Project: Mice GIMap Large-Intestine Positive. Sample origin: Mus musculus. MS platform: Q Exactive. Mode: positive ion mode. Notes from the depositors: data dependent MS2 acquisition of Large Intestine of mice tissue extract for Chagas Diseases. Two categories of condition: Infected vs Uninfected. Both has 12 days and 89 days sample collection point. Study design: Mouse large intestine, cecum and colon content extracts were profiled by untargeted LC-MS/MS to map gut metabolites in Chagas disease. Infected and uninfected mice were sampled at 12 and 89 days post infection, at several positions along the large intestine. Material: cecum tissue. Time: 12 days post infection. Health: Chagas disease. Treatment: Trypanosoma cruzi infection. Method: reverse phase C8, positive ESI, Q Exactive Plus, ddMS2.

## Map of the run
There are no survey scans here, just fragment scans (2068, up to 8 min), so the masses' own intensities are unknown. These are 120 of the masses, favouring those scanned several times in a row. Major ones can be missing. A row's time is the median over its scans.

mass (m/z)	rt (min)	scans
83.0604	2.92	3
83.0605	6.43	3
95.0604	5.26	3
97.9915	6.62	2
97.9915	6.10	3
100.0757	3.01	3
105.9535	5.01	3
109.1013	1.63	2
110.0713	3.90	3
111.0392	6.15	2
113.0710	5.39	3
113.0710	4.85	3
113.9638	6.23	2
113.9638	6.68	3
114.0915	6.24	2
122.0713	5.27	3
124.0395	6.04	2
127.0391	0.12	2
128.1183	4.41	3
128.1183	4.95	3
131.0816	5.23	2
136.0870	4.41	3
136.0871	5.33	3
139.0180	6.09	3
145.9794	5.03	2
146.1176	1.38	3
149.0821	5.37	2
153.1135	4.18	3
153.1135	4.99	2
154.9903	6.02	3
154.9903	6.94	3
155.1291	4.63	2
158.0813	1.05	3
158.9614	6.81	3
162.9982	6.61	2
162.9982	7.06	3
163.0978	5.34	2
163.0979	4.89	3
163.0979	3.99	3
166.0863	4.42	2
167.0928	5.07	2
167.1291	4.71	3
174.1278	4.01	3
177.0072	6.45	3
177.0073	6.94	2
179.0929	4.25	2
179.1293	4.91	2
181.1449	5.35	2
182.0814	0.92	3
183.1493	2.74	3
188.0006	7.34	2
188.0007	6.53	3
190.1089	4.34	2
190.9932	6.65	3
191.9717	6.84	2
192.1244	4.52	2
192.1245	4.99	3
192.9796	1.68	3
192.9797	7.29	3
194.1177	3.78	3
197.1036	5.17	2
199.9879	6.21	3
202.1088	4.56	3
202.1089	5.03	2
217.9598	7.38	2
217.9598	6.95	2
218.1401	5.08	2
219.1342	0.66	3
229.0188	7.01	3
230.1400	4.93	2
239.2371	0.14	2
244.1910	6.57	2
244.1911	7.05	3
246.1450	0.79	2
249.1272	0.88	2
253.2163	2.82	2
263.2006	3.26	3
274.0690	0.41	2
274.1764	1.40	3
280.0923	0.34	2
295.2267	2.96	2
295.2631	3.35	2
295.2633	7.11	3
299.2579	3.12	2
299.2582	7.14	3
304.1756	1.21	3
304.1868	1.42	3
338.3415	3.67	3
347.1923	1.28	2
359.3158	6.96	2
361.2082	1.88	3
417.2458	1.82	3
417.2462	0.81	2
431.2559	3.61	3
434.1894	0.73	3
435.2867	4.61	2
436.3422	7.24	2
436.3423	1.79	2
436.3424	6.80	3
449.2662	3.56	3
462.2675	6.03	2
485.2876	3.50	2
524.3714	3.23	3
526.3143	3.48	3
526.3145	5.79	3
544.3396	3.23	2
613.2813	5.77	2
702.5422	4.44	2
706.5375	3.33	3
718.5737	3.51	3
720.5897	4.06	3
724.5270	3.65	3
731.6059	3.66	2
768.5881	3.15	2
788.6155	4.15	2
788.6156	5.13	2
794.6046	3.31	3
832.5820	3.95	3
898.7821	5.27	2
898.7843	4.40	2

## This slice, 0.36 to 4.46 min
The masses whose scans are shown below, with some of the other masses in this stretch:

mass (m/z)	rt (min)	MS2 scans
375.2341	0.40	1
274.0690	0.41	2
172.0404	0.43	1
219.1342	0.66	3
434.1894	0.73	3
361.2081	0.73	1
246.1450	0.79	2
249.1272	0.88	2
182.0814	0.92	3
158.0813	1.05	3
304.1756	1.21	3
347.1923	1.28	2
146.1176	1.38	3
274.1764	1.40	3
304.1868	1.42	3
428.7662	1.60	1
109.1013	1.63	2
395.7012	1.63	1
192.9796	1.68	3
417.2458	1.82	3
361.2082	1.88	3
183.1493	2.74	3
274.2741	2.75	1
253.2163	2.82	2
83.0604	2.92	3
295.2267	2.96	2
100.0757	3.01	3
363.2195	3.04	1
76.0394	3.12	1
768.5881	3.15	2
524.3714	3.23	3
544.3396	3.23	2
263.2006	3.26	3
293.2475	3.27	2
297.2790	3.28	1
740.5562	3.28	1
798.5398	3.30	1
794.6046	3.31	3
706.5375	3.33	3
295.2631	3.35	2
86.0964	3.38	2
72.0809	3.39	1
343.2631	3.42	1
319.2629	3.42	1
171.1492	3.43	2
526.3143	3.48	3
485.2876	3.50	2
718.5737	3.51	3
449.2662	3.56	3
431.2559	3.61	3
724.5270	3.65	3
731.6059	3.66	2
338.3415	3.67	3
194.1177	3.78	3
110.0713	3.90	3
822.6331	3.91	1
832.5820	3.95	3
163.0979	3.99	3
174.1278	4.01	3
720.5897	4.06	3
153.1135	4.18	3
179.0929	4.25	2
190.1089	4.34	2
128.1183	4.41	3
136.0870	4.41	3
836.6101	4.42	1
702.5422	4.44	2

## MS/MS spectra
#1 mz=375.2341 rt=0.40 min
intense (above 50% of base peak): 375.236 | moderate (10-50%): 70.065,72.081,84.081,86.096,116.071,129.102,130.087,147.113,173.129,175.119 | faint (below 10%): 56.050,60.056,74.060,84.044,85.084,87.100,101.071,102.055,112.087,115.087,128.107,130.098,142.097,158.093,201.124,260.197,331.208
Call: [M+H]+ of C15H30N6O5; a weak lead is threonylvalylarginine, CC(C)C(NC(=O)C(N)C(C)O)C(=O)NC(CCCN=C(N)N)C(=O)O or something close to it. Estimated probability 0.51. Class: Polypeptides.
Assigned peaks:
- 375.236 = C15H31N6O5+ (precursor)
- 331.208 = C13H27N6O4+ (C2H4O lost)
- 260.197 = C12H26N3O3+
- 201.124 = C9H17N2O3+
- 175.119 = C6H15N4O2+
- 173.129 = C8H17N2O2+
- 158.093 = C6H12N3O2+
- 147.113 = C6H15N2O2+
- 142.097 = C6H12N3O+
- 130.098 = C5H12N3O+
- 130.087 = C6H12NO2+
- 129.102 = C6H13N2O+
- 128.107 = C7H14NO+
- 116.071 = C5H10NO2+
- 115.087 = C5H11N2O+
- 112.087 = C5H10N3+
- 102.055 = C4H8NO2+
- 101.071 = C4H9N2O+
- 86.096 = C5H12N+
- 84.081 = C5H10N+
- 84.044 = C4H6NO+
- 74.060 = C3H8NO+
- 72.081 = C4H10N+
- 70.065 = C4H8N+
- 56.050 = C3H6N+
Chance of each structure for C15H30N6O5 [M+H]+:
- threonylvalylarginine, CC(C)C(NC(=O)C(N)C(C)O)C(=O)NC(CCCN=C(N)N)C(=O)O: 39%
- not listed: 61%

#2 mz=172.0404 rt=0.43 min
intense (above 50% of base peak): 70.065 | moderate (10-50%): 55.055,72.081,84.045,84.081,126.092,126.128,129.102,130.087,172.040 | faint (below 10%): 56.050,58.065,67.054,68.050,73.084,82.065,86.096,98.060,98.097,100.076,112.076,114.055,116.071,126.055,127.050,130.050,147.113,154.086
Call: [M+Na]+ of C5H11NO2S; best candidate, uncertain: Methionine, CSCCC(N)C(=O)O. Estimated probability 0.66.
Assigned peaks:
- 172.040 = C5H11NNaO2S+ (precursor)
- 116.071 = C5H10NO2+ (HNaS lost)
- 114.055 = C5H8NO2+
- 98.060 = C5H8NO+
- 84.081 = C5H10N+ (HNaO2S lost)
- 84.045 = C4H6NO+
- 72.081 = C4H10N+ (CHNaO2S lost)
- 70.065 = C4H8N+
- 68.050 = C4H6N+
- 58.065 = C3H8N+
- 56.050 = C3H6N+
- 55.055 = C4H7+
Chance of each structure for C5H11NO2S [M+Na]+:
- Methionine, CSCCC(N)C(=O)O: 66%
- not listed: 34%

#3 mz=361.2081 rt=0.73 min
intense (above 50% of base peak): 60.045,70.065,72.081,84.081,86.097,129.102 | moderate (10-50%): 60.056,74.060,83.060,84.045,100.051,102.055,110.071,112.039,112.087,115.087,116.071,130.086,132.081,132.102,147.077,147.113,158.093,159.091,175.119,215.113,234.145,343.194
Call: Best ion formula, uncertain: C15H29N4O6+. Estimated probability 0.69.
Assigned peaks:
- 234.145 = C9H20N3O4+
- 175.119 = C6H15N4O2+
- 159.091 = C10H11N2+
- 158.093 = C6H12N3O2+
- 147.113 = C6H15N2O2+
- 147.077 = C5H11N2O3+
- 132.102 = C6H14NO2+
- 132.081 = C9H10N+
- 130.086 = C6H12NO2+
- 129.102 = C6H13N2O+
- 116.071 = C5H10NO2+
- 115.087 = C5H11N2O+
- 112.087 = C5H10N3+
- 112.039 = C5H6NO2+
- 110.071 = C5H8N3+
- 102.055 = C4H8NO2+
- 100.051 = C3H6N3O+
- 86.097 = C5H12N+
- 84.081 = C5H10N+
- 84.045 = C4H6NO+
- 83.060 = C4H7N2+
- 74.060 = C3H8NO+
- 72.081 = C4H10N+
- 70.065 = C4H8N+
- 60.045 = C2H6NO+

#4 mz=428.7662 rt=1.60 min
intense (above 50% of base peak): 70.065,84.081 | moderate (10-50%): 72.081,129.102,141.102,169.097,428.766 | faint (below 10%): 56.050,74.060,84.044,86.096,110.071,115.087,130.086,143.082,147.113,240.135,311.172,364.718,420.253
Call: Fragments with one fitting formula: 169.097 C8H13N2O2+, 147.113 C6H15N2O2+, 143.082 C6H11N2O2+, 141.102 C7H13N2O+, 130.086 C6H12NO2+, 129.102 C6H13N2O+, 115.087 C5H11N2O+, 110.071 C5H8N3+, 86.096 C5H12N+, 84.081 C5H10N+, 84.044 C4H6NO+, 72.081 C4H10N+, 70.065 C4H8N+. Commonly read as 84.081 (lysine or pipecolate immonium), 70.065 (proline immonium), though other structures fit.

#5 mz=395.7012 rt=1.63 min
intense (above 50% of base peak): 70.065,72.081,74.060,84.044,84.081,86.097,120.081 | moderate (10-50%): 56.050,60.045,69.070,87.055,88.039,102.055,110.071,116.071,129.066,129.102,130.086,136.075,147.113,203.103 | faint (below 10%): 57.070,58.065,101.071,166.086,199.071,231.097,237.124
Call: Fragments with one fitting formula: 147.113 C6H15N2O2+, 130.086 C6H12NO2+, 129.102 C6H13N2O+, 129.066 C5H9N2O2+, 120.081 C8H10N+, 116.071 C5H10NO2+, 110.071 C5H8N3+, 102.055 C4H8NO2+, 101.071 C4H9N2O+, 88.039 C3H6NO2+, 87.055 C3H7N2O+, 86.097 C5H12N+, 84.081 C5H10N+, 84.044 C4H6NO+, 74.060 C3H8NO+, 72.081 C4H10N+, 70.065 C4H8N+, 69.070 C5H9+, 60.045 C2H6NO+, 58.065 C3H8N+, 56.050 C3H6N+. Commonly read as 120.081 (phenylalanine immonium), 110.071 (histidine immonium), 86.097 (leucine or isoleucine immonium), though other structures fit.

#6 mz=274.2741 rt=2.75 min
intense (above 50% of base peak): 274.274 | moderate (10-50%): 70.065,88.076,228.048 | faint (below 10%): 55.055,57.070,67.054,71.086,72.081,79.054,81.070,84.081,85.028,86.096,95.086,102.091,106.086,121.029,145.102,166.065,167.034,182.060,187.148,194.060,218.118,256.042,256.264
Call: Composition C16H36NO2+; not identified further.

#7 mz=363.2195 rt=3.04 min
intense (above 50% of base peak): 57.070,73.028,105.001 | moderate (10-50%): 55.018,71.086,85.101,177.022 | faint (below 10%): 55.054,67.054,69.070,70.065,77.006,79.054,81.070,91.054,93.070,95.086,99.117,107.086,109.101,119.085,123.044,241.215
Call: Best ion formula, uncertain: C18H35O5S+. This scan alone may not settle the call. Estimated probability 0.77.
Assigned peaks:
- 177.022 = C6H9O4S+
- 123.044 = C7H7O2+
- 109.101 = C8H13+
- 105.001 = C3H5O2S+
- 99.117 = C7H15+
- 95.086 = C7H11+
- 93.070 = C7H9+
- 91.054 = C7H7+
- 85.101 = C6H13+
- 81.070 = C6H9+
- 79.054 = C6H7+
- 77.006 = C2H5OS+
- 73.028 = C3H5O2+
- 71.086 = C5H11+
- 69.070 = C5H9+
- 67.054 = C5H7+
- 57.070 = C4H9+
- 55.054 = C4H7+
- 55.018 = C3H3O+
Chance of each structure for C18H34O5S [M+H]+:
- CCCCCCCCCCCCOC(=O)CCS(=O)CCC(=O)O (in silico): 12%
- not listed: 88%

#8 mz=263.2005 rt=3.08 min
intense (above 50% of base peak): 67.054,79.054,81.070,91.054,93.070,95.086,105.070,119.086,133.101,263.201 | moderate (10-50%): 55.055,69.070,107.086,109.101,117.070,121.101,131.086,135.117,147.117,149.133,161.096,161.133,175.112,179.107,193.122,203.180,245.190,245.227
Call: A weak lead: FA 17:3;O, C17H28O3, [M+H-H2O]+. Estimated probability 0.69.
Assigned peaks:
- 263.201 = C17H27O2+ (precursor)
- 245.190 = C17H25O+ (H2O lost)
- 203.180 = C15H23+ (C2H4O2 lost)
- 193.122 = C12H17O2+ (C5H10 lost)
- 179.107 = C11H15O2+ (C6H12 lost)
- 175.112 = C12H15O+ (C5H12O lost)
- 161.133 = C12H17+
- 161.096 = C11H13O+
- 149.133 = C11H17+
- 147.117 = C11H15+
- 135.117 = C10H15+
- 133.101 = C10H13+
- 131.086 = C10H11+
- 121.101 = C9H13+
- 119.086 = C9H11+
- 117.070 = C9H9+
- 109.101 = C8H13+
- 107.086 = C8H11+
- 105.070 = C8H9+
- 95.086 = C7H11+
- 93.070 = C7H9+
- 91.054 = C7H7+
- 81.070 = C6H9+
- 79.054 = C6H7+
- 69.070 = C5H9+
- 67.054 = C5H7+
- 55.055 = C4H7+

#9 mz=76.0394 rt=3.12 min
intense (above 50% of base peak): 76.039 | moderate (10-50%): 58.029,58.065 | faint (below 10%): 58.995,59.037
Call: C2H6NO2+; most likely C2H5NO2 as [M+H]+. No structure assigned.

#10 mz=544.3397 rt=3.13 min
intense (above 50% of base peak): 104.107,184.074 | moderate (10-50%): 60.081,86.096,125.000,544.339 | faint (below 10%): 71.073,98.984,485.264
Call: A weak lead: LPC 20:4, C28H50NO7P, [M+H]+. Estimated probability 0.62.
Assigned peaks:
- 544.339 = C28H51NO7P+ (precursor)
- 184.074 = C5H15NO4P+
- 125.000 = C2H6O4P+
- 104.107 = C5H14NO+
- 86.096 = C5H12N+
- 60.081 = C3H10N+

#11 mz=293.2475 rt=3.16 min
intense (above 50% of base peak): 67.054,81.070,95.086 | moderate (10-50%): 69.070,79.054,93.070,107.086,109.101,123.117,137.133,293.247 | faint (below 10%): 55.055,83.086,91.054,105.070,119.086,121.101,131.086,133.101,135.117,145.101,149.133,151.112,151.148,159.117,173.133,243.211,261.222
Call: A weak lead: FA 18:3 methyl ester, C19H32O2, [M+H]+. Estimated probability 0.59.
Assigned peaks:
- 293.247 = C19H33O2+ (precursor)
- 261.222 = C18H29O+ (CH4O lost)
- 243.211 = C18H27+
- 159.117 = C12H15+
- 151.148 = C11H19+
- 151.112 = C10H15O+
- 149.133 = C11H17+
- 145.101 = C11H13+
- 137.133 = C10H17+
- 135.117 = C10H15+
- 133.101 = C10H13+
- 131.086 = C10H11+
- 123.117 = C9H15+
- 121.101 = C9H13+
- 119.086 = C9H11+
- 109.101 = C8H13+
- 107.086 = C8H11+
- 105.070 = C8H9+
- 95.086 = C7H11+
- 93.070 = C7H9+
- 91.054 = C7H7+
- 83.086 = C6H11+
- 81.070 = C6H9+
- 79.054 = C6H7+
- 69.070 = C5H9+
- 67.054 = C5H7+
- 55.055 = C4H7+

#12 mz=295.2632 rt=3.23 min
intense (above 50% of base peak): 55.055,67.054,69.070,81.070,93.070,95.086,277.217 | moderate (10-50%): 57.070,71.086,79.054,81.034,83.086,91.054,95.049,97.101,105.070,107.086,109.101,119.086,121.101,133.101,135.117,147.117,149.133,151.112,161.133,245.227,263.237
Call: A weak lead: FA 18:1;O methyl ester, C19H36O3, [M+H-H2O]+. Estimated probability 0.65.
Assigned peaks:
- 263.237 = C18H31O+ (CH4O lost)
- 245.227 = C18H29+
- 161.133 = C12H17+
- 151.112 = C10H15O+
- 149.133 = C11H17+
- 147.117 = C11H15+
- 135.117 = C10H15+
- 133.101 = C10H13+
- 121.101 = C9H13+
- 119.086 = C9H11+
- 109.101 = C8H13+
- 107.086 = C8H11+
- 105.070 = C8H9+
- 97.101 = C7H13+
- 95.086 = C7H11+
- 95.049 = C6H7O+
- 93.070 = C7H9+
- 91.054 = C7H7+
- 83.086 = C6H11+
- 81.070 = C6H9+
- 81.034 = C5H5O+
- 79.054 = C6H7+
- 71.086 = C5H11+
- 69.070 = C5H9+
- 67.054 = C5H7+
- 57.070 = C4H9+
- 55.055 = C4H7+

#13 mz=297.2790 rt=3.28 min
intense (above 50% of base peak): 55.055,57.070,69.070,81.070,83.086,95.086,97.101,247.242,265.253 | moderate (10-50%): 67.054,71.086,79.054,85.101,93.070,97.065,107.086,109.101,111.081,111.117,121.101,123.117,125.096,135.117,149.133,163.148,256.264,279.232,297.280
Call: A weak lead: FA 18:1 methyl ester, C19H36O2, [M+H]+. Estimated probability 0.65.
Assigned peaks:
- 297.280 = C19H37O2+ (precursor)
- 265.253 = C18H33O+ (CH4O lost)
- 247.242 = C18H31+
- 163.148 = C12H19+
- 149.133 = C11H17+
- 135.117 = C10H15+
- 125.096 = C8H13O+
- 123.117 = C9H15+
- 121.101 = C9H13+
- 111.117 = C8H15+
- 111.081 = C7H11O+
- 109.101 = C8H13+
- 107.086 = C8H11+
- 97.101 = C7H13+
- 97.065 = C6H9O+
- 95.086 = C7H11+
- 93.070 = C7H9+
- 85.101 = C6H13+
- 83.086 = C6H11+
- 81.070 = C6H9+
- 79.054 = C6H7+
- 71.086 = C5H11+
- 69.070 = C5H9+
- 67.054 = C5H7+
- 57.070 = C4H9+
- 55.055 = C4H7+

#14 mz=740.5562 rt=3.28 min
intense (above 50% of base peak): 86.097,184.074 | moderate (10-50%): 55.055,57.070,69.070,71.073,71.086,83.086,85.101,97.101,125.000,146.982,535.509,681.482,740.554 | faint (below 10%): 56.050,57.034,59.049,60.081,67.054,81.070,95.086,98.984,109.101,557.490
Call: Best ion formula, uncertain: C40H80NNaO7P+. Estimated probability 0.71. Class: Glycerophospholipids.
Assigned peaks:
- 740.554 = C40H80NNaO7P+ (precursor)
- 681.482 = C37H71NaO7P+ (C3H9N lost)
- 557.490 = C35H66NaO3+
- 146.982 = C2H5NaO4P+
- 97.101 = C7H13+
- 95.086 = C7H11+
- 86.097 = C5H12N+
- 85.101 = C6H13+
- 83.086 = C6H11+
- 81.070 = C6H9+
- 71.086 = C5H11+
- 69.070 = C5H9+
- 67.054 = C5H7+
- 60.081 = C3H10N+
- 59.049 = C3H7O+
- 57.070 = C4H9+
- 57.034 = C3H5O+
- 55.055 = C4H7+

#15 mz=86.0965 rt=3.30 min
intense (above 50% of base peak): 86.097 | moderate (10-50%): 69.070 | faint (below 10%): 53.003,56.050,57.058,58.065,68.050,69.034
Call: C5H12N+; most likely C5H11N as [M+H]+. No structure assigned. Estimated probability 0.80.
Assigned peaks:
- 86.097 = C5H12N+ (precursor)
- 69.070 = C5H9+ (NH3 lost)
- 58.065 = C3H8N+ (C2H4 lost)
- 56.050 = C3H6N+ (C2H6 lost)
Chance of each structure for C5H11N [M+H]+:
- pentan-2-imine, CCCC(C)=N: 6%
- Piperidine, C1CCNCC1: 6%
- not listed: 88%

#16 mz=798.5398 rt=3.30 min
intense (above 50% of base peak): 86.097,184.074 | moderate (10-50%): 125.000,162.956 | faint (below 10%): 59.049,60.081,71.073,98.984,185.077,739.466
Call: Best ion formula, uncertain: C45H78NNaO7P+. Estimated probability 0.86. Class: Glycerophospholipids. This ion alone may not settle the call.
Assigned peaks:
- 739.466 = C42H69NaO7P+ (C3H9N lost)
- 86.097 = C5H12N+
- 60.081 = C3H10N+

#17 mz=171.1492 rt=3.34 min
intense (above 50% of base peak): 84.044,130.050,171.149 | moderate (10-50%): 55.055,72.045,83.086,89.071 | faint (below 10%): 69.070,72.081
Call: C9H19N2O+; most likely C9H18N2O as [M+H]+. No structure assigned. Estimated probability 0.80.
Assigned peaks:
- 171.149 = C9H19N2O+ (precursor)
- 89.071 = C3H9N2O+ (C6H10 lost)
- 84.044 = C4H6NO+ (C5H13N lost)
- 83.086 = C6H11+ (C3H8N2O lost)
- 72.081 = C4H10N+ (C5H9NO lost)
- 72.045 = C3H6NO+ (C6H13N lost)
- 69.070 = C5H9+
- 55.055 = C4H7+

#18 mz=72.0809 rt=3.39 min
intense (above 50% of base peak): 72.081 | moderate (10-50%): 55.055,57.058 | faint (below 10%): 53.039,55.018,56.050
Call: Composition C4H10N+; not identified further. Estimated probability 1.00.
Assigned peaks:
- 72.081 = C4H10N+ (precursor)
- 56.050 = C3H6N+ (CH4 lost)
- 55.055 = C4H7+ (NH3 lost)

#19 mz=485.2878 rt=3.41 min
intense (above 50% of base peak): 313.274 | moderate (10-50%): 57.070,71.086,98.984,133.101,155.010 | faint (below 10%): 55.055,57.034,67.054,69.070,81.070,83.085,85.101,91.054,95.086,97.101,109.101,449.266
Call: A weak lead: LPG 16:0, C22H45O9P, [M+H]+. Estimated probability 0.65.
Assigned peaks:
- 449.266 = C22H42O7P+ (2 H2O lost)
- 313.274 = C19H37O3+
- 155.010 = C3H8O5P+
- 133.101 = C10H13+
- 109.101 = C8H13+
- 98.984 = H4O4P+
- 95.086 = C7H11+
- 91.054 = C7H7+
- 85.101 = C6H13+
- 83.085 = C6H11+
- 81.070 = C6H9+
- 71.086 = C5H11+
- 67.054 = C5H7+
- 57.070 = C4H9+
- 57.034 = C3H5O+

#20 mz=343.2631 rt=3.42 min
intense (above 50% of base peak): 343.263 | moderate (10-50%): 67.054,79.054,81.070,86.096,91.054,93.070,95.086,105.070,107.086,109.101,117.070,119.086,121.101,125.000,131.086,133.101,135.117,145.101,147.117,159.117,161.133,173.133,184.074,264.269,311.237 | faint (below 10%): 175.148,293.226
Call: Precursor loses CH4O to 311.237. Fragments with one fitting formula: 173.133 C13H17+, 161.133 C12H17+, 159.117 C12H15+, 147.117 C11H15+, 145.101 C11H13+, 135.117 C10H15+, 133.101 C10H13+, 131.086 C10H11+, 121.101 C9H13+, 119.086 C9H11+, 117.070 C9H9+, 109.101 C8H13+, 107.086 C8H11+, 105.070 C8H9+, 95.086 C7H11+, 93.070 C7H9+, 91.054 C7H7+, 86.096 C5H12N+, 81.070 C6H9+, 79.054 C6H7+, 67.054 C5H7+. Commonly read as 91.054 (benzyl or tropylium), though other structures fit.

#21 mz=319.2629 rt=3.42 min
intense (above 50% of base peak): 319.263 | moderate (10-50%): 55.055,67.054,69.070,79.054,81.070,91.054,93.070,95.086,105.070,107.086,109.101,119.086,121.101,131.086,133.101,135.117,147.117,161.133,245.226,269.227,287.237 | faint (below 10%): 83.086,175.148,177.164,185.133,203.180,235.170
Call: A weak lead: FA 20:3;O methyl ester, C21H36O3, [M+H-H2O]+. Estimated probability 0.74.
Assigned peaks:
- 319.263 = C21H35O2+ (precursor)
- 287.237 = C20H31O+ (CH4O lost)
- 269.227 = C20H29+
- 245.226 = C18H29+ (C3H6O2 lost)
- 235.170 = C15H23O2+ (C6H12 lost)
- 203.180 = C15H23+
- 177.164 = C13H21+
- 175.148 = C13H19+
- 161.133 = C12H17+
- 147.117 = C11H15+
- 135.117 = C10H15+
- 133.101 = C10H13+
- 131.086 = C10H11+
- 121.101 = C9H13+
- 119.086 = C9H11+
- 109.101 = C8H13+
- 107.086 = C8H11+
- 105.070 = C8H9+
- 95.086 = C7H11+
- 93.070 = C7H9+
- 91.054 = C7H7+
- 83.086 = C6H11+
- 81.070 = C6H9+
- 79.054 = C6H7+
- 69.070 = C5H9+
- 67.054 = C5H7+
- 55.055 = C4H7+

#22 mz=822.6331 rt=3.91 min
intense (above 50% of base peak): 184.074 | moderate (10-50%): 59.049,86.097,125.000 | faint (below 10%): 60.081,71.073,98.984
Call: Probably PC O-40:5, C48H88NO7P, as [M+H]+. Estimated probability 0.89.
Assigned peaks:
- 184.074 = C5H15NO4P+
- 125.000 = C2H6O4P+
- 98.984 = H4O4P+
- 86.097 = C5H12N+
- 60.081 = C3H10N+
- 59.049 = C3H7O+

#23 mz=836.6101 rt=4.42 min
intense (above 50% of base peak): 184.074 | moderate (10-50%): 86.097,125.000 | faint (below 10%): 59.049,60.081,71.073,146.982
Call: A weak lead: PC 40:6, C48H84NO8P, [M+H]+. The selected precursor is its M+2 isotope peak. Estimated probability 0.59.

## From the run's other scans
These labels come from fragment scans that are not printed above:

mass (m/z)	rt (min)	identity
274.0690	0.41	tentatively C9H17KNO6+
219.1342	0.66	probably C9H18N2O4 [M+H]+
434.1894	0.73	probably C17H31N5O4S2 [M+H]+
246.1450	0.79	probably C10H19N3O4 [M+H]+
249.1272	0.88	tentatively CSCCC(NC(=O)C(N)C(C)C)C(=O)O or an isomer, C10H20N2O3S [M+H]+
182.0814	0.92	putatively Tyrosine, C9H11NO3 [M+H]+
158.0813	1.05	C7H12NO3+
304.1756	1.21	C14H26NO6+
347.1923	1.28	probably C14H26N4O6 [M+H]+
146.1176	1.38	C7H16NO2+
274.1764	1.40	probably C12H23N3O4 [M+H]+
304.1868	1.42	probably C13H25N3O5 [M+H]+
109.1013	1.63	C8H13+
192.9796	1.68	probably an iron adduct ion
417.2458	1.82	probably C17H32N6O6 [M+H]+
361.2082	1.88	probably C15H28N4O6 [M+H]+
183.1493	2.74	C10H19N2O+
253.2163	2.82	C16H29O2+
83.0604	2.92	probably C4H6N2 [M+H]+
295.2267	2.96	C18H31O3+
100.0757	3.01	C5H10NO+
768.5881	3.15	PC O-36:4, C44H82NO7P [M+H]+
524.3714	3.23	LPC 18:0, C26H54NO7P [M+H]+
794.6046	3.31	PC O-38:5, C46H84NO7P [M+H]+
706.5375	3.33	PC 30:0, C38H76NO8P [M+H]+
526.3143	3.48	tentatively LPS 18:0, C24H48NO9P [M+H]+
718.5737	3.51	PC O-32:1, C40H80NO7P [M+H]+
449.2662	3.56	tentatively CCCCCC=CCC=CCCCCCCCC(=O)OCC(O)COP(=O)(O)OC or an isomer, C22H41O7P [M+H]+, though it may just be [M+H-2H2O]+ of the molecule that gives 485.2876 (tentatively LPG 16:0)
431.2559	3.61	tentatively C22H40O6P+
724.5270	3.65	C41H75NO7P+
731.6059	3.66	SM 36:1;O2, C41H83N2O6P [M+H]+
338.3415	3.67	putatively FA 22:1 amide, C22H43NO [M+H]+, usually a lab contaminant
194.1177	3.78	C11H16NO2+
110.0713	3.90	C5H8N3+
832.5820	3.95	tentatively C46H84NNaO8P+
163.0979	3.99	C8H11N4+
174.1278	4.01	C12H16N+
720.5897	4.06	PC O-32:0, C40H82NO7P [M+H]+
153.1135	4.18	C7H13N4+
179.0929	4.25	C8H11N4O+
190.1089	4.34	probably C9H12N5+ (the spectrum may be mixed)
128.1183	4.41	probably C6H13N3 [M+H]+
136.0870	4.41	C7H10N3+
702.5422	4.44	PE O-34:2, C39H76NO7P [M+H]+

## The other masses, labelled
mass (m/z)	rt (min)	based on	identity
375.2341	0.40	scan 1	tentatively threonylvalylarginine or an isomer, C15H30N6O5 [M+H]+
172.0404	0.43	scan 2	tentatively Methionine, C5H11NO2S [M+Na]+
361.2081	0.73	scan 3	tentatively C15H29N4O6+
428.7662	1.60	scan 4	unknown
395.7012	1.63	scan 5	unknown
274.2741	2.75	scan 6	probably C16H36NO2+
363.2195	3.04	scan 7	tentatively C18H35O5S+
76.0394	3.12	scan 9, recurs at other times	probably C2H5NO2 [M+H]+ (perhaps background, or a peak's tail)
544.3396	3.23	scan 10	tentatively LPC 20:4, C28H50NO7P [M+H]+
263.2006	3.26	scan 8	tentatively FA 17:3;O, C17H28O3 [M+H-H2O]+
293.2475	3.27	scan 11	tentatively FA 18:3 methyl ester, C19H32O2 [M+H]+
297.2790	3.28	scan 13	tentatively FA 18:1 methyl ester, C19H36O2 [M+H]+
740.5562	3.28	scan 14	tentatively C40H80NNaO7P+
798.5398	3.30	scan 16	tentatively C45H78NNaO7P+
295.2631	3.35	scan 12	tentatively FA 18:1;O methyl ester, C19H36O3 [M+H-H2O]+
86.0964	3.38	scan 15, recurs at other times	probably C5H11N [M+H]+ (perhaps background, or a peak's tail)
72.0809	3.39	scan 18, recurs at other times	C4H10N+ (perhaps background, or a peak's tail)
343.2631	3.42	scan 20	unknown
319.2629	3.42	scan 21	tentatively FA 20:3;O methyl ester, C21H36O3 [M+H-H2O]+
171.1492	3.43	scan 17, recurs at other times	probably C9H18N2O [M+H]+ (perhaps background, or a peak's tail)
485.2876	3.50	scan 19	tentatively LPG 16:0, C22H45O9P [M+H]+
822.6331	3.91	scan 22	likely PC O-40:5, C48H88NO7P [M+H]+
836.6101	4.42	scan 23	perhaps an isotope peak of C48H85NO8P+